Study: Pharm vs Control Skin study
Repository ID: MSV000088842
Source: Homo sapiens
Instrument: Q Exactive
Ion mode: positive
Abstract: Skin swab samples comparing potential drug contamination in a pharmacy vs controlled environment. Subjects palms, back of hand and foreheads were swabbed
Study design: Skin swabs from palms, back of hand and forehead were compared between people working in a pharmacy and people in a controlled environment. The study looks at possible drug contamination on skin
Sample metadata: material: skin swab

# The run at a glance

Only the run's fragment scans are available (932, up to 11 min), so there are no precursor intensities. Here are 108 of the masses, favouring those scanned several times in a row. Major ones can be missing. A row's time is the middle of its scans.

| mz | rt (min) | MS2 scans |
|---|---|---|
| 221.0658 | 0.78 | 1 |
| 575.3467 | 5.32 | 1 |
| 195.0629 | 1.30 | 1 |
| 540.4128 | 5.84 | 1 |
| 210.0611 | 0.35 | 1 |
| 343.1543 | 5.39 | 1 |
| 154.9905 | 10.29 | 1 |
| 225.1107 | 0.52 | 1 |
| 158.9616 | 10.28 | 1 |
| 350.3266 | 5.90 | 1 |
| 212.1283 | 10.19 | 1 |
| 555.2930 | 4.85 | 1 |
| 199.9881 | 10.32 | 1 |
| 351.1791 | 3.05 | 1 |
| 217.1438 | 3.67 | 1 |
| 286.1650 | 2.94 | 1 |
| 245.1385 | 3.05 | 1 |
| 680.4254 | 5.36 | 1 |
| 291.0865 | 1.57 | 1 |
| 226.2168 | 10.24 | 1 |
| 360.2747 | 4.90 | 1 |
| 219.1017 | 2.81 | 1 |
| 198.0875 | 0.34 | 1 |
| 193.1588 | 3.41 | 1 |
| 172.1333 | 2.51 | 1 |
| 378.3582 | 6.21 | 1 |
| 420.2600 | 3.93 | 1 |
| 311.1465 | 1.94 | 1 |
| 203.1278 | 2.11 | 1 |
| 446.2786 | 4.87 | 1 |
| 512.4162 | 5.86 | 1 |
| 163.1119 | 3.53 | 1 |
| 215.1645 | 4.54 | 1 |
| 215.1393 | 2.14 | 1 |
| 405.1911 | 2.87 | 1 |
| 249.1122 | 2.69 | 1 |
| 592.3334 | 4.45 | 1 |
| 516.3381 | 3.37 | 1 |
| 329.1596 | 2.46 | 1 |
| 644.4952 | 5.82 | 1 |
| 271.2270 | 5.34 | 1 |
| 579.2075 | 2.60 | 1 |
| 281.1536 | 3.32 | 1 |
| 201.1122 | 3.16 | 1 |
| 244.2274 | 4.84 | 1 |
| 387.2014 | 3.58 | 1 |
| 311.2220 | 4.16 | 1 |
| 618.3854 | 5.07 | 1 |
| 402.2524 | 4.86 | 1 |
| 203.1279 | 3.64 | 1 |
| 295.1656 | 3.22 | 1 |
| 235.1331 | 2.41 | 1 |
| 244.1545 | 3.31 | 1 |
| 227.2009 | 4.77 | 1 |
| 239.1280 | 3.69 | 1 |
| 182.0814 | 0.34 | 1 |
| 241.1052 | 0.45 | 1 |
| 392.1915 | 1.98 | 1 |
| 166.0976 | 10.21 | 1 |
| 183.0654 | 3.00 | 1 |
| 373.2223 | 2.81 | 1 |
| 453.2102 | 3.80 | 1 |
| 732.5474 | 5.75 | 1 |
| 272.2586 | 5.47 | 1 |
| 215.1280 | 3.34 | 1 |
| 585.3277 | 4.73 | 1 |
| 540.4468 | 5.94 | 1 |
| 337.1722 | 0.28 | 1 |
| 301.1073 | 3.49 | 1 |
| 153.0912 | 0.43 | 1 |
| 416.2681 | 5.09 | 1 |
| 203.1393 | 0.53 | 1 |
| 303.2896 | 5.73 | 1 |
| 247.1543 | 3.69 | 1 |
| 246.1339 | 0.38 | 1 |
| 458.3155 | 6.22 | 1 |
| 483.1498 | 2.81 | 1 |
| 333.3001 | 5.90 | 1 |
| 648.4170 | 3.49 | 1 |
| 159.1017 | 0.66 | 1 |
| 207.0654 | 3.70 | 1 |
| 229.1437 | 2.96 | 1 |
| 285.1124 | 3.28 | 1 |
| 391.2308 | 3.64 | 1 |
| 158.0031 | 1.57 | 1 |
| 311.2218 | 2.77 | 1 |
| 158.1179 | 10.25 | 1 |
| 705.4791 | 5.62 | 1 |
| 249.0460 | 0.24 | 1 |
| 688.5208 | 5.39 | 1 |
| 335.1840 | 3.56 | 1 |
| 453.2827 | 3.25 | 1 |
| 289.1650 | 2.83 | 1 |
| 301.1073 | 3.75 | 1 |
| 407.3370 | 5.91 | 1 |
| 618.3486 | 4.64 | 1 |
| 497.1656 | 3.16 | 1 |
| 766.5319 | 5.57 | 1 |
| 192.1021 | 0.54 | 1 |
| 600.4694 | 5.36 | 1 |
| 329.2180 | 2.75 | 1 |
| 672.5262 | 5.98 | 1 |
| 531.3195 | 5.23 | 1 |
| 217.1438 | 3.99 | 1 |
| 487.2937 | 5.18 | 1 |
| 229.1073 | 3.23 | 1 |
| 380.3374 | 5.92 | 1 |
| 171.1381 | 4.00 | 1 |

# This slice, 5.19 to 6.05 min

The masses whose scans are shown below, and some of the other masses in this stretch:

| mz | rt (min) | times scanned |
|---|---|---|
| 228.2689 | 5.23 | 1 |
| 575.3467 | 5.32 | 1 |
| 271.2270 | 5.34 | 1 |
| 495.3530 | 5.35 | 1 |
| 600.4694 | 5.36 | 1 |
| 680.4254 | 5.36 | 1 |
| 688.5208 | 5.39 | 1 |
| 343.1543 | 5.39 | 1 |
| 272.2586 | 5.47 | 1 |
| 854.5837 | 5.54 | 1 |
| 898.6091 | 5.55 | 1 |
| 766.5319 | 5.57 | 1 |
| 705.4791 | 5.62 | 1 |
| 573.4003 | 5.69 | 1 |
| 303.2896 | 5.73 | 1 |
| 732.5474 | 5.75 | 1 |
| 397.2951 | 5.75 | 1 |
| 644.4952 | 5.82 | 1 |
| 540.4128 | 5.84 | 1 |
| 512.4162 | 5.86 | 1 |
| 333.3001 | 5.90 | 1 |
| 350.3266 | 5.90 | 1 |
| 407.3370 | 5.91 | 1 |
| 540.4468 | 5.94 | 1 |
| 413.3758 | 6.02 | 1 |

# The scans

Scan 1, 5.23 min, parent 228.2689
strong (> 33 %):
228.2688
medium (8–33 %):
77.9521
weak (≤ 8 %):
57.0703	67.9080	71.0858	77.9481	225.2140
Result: Best ion formula, uncertain: C15H34N+.

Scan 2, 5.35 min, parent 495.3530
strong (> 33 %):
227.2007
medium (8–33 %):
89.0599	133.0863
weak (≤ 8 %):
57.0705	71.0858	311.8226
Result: Best ion formula, uncertain: C25H51O9+. Estimated probability 0.81.
Assigned peaks:
  m/z 57.0705 C4H9+
  m/z 89.0599 C4H9O2+
  m/z 133.0863 C6H13O3+
  m/z 227.2007 C14H27O2+

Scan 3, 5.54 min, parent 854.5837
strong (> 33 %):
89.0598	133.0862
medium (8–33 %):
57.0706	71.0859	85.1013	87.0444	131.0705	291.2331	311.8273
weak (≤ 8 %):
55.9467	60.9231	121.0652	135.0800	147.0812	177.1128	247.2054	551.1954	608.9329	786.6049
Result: [M+NH4]+ of C43H80O15; a weak lead is CCCCCCCCCc1ccc(OCCOCCOCCOCCOCCOCCOCCOCCOCCOCCOCCOCCOCCOCCO)cc1 or something close to it. Estimated probability 0.52.
Candidates for C43H80O15 [M+NH4]+, with the chance of each:
  CCCCCCCCCc1ccc(OCCOCCOCCOCCOCCOCCOCCOCCOCCOCCOCCOCCOCCOCCO)cc1 (33%)
  CCC(C)CCC(CC)c1ccc(OCCOCCOCCOCCOCCOCCOCCOCCOCCOCCOCCOCCOCCOCCO)cc1 (6%)
  CCCCCCC(C)(C)c1ccc(OCCOCCOCCOCCOCCOCCOCCOCCOCCOCCOCCOCCOCCOCCO)cc1 (4%)
  none of these (57%)
Assigned peaks:
  m/z 57.0706 C4H9+
  m/z 71.0859 C5H11+
  m/z 85.1013 C6H13+
  m/z 87.0444 C4H7O2+
  m/z 89.0598 C4H9O2+
  m/z 121.0652 C8H9O+
  m/z 131.0705 C6H11O3+
  m/z 133.0862 C6H13O3+
  m/z 135.0800 C9H11O+
  m/z 147.0812 C10H11O+
  m/z 177.1128 C8H17O4+
  m/z 247.2054 C17H27O+
  m/z 291.2331 C19H31O2+

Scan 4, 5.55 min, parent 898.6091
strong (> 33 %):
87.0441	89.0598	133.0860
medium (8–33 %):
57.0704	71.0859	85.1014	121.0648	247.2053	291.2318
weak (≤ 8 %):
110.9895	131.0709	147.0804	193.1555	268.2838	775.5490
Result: [M+NH4]+ of C45H84O16; a weak lead is CCCCCCCCCc1ccc(OCCOCCOCCOCCOCCOCCOCCOCCOCCOCCOCCOCCOCCOCCOCCO)cc1 or something close to it. Estimated probability 0.52.
Candidates for C45H84O16 [M+NH4]+, with the chance of each:
  CCCCCCCCCc1ccc(OCCOCCOCCOCCOCCOCCOCCOCCOCCOCCOCCOCCOCCOCCOCCO)cc1 (38%)
  CCCCCCCCCc1ccccc1OCCOCCOCCOCCOCCOCCOCCOCCOCCOCCOCCOCCOCCOCCOCCO (6%)
  CCC(C)CCC(CC)c1ccc(OCCOCCOCCOCCOCCOCCOCCOCCOCCOCCOCCOCCOCCOCCOCCO)cc1 (4%)
  CCCCCCC(C)(C)c1ccc(OCCOCCOCCOCCOCCOCCOCCOCCOCCOCCOCCOCCOCCOCCOCCO)cc1 (4%)
  CCCCCC(C)(CC)c1ccc(OCCOCCOCCOCCOCCOCCOCCOCCOCCOCCOCCOCCOCCOCCOCCO)cc1 (3%)
  none of these (45%)
Assigned peaks:
  m/z 57.0704 C4H9+
  m/z 71.0859 C5H11+
  m/z 85.1014 C6H13+
  m/z 87.0441 C4H7O2+
  m/z 89.0598 C4H9O2+
  m/z 121.0648 C8H9O+
  m/z 131.0709 C6H11O3+
  m/z 133.0860 C6H13O3+
  m/z 147.0804 C10H11O+
  m/z 247.2053 C17H27O+
  m/z 291.2318 C19H31O2+

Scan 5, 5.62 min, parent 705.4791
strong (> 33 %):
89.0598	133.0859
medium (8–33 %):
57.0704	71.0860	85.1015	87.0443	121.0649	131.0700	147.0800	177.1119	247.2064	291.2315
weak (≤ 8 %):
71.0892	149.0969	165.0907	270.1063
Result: [M+H]+ of C37H68O12; a weak lead is CCCCCCCCCc1ccc(OCCOCCOCCOCCOCCOCCOCCOCCOCCOCCOCCO)cc1 or something close to it. Estimated probability 0.52. Likely class: Phenol ethers.
Candidates for C37H68O12 [M+H]+, with the chance of each:
  CCCCCCCCCc1ccc(OCCOCCOCCOCCOCCOCCOCCOCCOCCOCCOCCO)cc1 (30%)
  none of these (70%)
Assigned peaks:
  m/z 57.0704 C4H9+
  m/z 71.0860 C5H11+
  m/z 85.1015 C6H13+
  m/z 87.0443 C4H7O2+
  m/z 89.0598 C4H9O2+
  m/z 121.0649 C8H9O+
  m/z 131.0700 C6H11O3+
  m/z 133.0859 C6H13O3+
  m/z 147.0800 C10H11O+
  m/z 149.0969 C10H13O+
  m/z 165.0907 C10H13O2+
  m/z 177.1119 C8H17O4+
  m/z 247.2064 C17H27O+
  m/z 291.2315 C19H31O2+

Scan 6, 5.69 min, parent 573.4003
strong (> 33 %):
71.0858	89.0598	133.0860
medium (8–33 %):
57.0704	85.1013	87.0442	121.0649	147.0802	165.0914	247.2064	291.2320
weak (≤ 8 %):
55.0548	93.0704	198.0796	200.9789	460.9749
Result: [M+H]+ of C31H56O9; a weak lead is CCCCCCCCCc1ccc(OCCOCCOCCOCCOCCOCCOCCOCCO)cc1 or something close to it. Estimated probability 0.53. Likely class: Phenol ethers.
Candidates for C31H56O9 [M+H]+, with the chance of each:
  CCCCCCCCCc1ccc(OCCOCCOCCOCCOCCOCCOCCOCCO)cc1 (36%)
  CCCCCCC(C)(C)c1ccc(OCCOCCOCCOCCOCCOCCOCCOCCO)cc1 (4%)
  CCCCC(CCCC)c1ccc(OCCOCCOCCOCCOCCOCCOCCOCCO)cc1 (3%)
  none of these (57%)
Assigned peaks:
  m/z 55.0548 C4H7+
  m/z 57.0704 C4H9+
  m/z 71.0858 C5H11+
  m/z 85.1013 C6H13+
  m/z 87.0442 C4H7O2+
  m/z 93.0704 C7H9+
  m/z 121.0649 C8H9O+
  m/z 147.0802 C10H11O+
  m/z 165.0914 C10H13O2+
  m/z 247.2064 C17H27O+
  m/z 291.2320 C19H31O2+

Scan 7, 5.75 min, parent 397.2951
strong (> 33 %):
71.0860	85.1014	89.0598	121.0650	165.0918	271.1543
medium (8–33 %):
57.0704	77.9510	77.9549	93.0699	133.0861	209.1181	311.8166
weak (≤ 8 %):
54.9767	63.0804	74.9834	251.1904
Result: Ion C23H41O5+, likely [M+H]+ of C23H40O5; structure open. Estimated probability 0.97.
Candidates for C23H40O5 [M+H]+, with the chance of each:
  CCCCCCC(C)(C)c1ccc(OCCOCCOCCOCCO)cc1 (17%)
  nonoxynol 4, CCCCCCCCCc1ccc(OCCOCCOCCOCCO)cc1 (15%)
  none of these (68%)
Assigned peaks:
  m/z 57.0704 C4H9+
  m/z 71.0860 C5H11+
  m/z 85.1014 C6H13+
  m/z 93.0699 C7H9+
  m/z 121.0650 C8H9O+
  m/z 165.0918 C10H13O2+
  m/z 209.1181 C12H17O3+
  m/z 271.1543 C14H23O5+

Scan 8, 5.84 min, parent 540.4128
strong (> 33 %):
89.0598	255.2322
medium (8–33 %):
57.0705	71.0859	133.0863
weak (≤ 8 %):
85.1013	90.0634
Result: Fragments with one fitting formula: 133.0863 C6H13O3+, 89.0598 C4H9O2+, 71.0859 C5H11+. Often a marker: 89.0598 (polyethylene glycol unit); isomers are possible.

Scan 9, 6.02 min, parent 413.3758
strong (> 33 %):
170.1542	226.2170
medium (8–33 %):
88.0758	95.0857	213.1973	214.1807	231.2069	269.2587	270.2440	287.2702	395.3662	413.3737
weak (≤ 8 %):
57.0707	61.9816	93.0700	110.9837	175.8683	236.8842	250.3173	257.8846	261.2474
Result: Losses from the precursor: H2O to 395.3662. Fragments with one fitting formula: 170.1542 C10H20NO+, 95.0857 C7H11+, 93.0700 C7H9+, 88.0758 C4H10NO+.

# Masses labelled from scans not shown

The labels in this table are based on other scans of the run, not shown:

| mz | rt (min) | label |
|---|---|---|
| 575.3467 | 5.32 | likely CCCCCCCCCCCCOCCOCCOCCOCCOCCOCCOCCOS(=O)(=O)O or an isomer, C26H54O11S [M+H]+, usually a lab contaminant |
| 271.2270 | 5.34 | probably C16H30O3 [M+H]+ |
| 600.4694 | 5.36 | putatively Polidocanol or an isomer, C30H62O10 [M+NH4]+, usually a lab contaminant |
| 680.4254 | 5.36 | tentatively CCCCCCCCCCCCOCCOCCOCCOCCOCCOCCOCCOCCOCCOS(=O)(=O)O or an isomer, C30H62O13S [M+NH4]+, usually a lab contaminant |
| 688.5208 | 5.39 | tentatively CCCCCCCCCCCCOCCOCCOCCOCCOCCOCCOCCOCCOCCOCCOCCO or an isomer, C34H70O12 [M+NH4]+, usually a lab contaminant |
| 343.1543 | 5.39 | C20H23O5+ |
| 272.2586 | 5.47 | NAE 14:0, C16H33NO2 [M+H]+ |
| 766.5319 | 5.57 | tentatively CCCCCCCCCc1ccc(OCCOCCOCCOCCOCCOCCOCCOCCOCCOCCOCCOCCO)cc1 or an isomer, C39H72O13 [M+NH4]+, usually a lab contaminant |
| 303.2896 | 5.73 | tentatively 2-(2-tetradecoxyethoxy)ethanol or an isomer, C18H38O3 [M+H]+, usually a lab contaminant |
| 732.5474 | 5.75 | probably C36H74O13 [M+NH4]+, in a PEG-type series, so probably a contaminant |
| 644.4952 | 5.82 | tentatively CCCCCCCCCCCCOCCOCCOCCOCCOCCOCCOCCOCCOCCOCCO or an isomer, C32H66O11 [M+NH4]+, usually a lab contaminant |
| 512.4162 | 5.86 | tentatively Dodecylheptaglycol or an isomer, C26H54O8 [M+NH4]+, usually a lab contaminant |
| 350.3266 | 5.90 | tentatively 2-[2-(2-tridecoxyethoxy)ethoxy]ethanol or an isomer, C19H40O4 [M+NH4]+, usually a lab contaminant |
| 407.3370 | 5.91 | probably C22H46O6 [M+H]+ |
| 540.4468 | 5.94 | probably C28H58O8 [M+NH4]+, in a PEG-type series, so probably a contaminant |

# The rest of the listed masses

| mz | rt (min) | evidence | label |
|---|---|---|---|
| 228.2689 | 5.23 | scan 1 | tentatively C15H34N+ |
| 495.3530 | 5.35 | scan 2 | tentatively C25H51O9+ |
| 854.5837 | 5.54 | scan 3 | tentatively CCCCCCCCCc1ccc(OCCOCCOCCOCCOCCOCCOCCOCCOCCOCCOCCOCCOCCOCCO)cc1 or an isomer, C43H80O15 [M+NH4]+, usually a lab contaminant |
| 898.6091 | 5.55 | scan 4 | tentatively CCCCCCCCCc1ccc(OCCOCCOCCOCCOCCOCCOCCOCCOCCOCCOCCOCCOCCOCCOCCO)cc1 or an isomer, C45H84O16 [M+NH4]+, usually a lab contaminant |
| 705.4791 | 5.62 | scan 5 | tentatively CCCCCCCCCc1ccc(OCCOCCOCCOCCOCCOCCOCCOCCOCCOCCOCCO)cc1 or an isomer, C37H68O12 [M+H]+, usually a lab contaminant |
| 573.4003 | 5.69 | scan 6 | tentatively CCCCCCCCCc1ccc(OCCOCCOCCOCCOCCOCCOCCOCCO)cc1 or an isomer, C31H56O9 [M+H]+, usually a lab contaminant |
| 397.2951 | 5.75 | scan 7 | probably C23H40O5 [M+H]+ |
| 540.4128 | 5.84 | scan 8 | unknown |
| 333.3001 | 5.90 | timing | probably [M+H]+ of the molecule that gives 350.3266 (tentatively 2-[2-(2-tridecoxyethoxy)ethoxy]ethanol or an isomer), usually a lab contaminant |
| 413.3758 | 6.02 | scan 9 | unknown |

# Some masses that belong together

- At 5.90 min, 2 masses probably come from one molecule, tentatively 2-[2-(2-tridecoxyethoxy)ethoxy]ethanol or an isomer (C19H40O4), usually a lab contaminant: 350.3266 [M+NH4]+ and 333.3001 [M+H]+.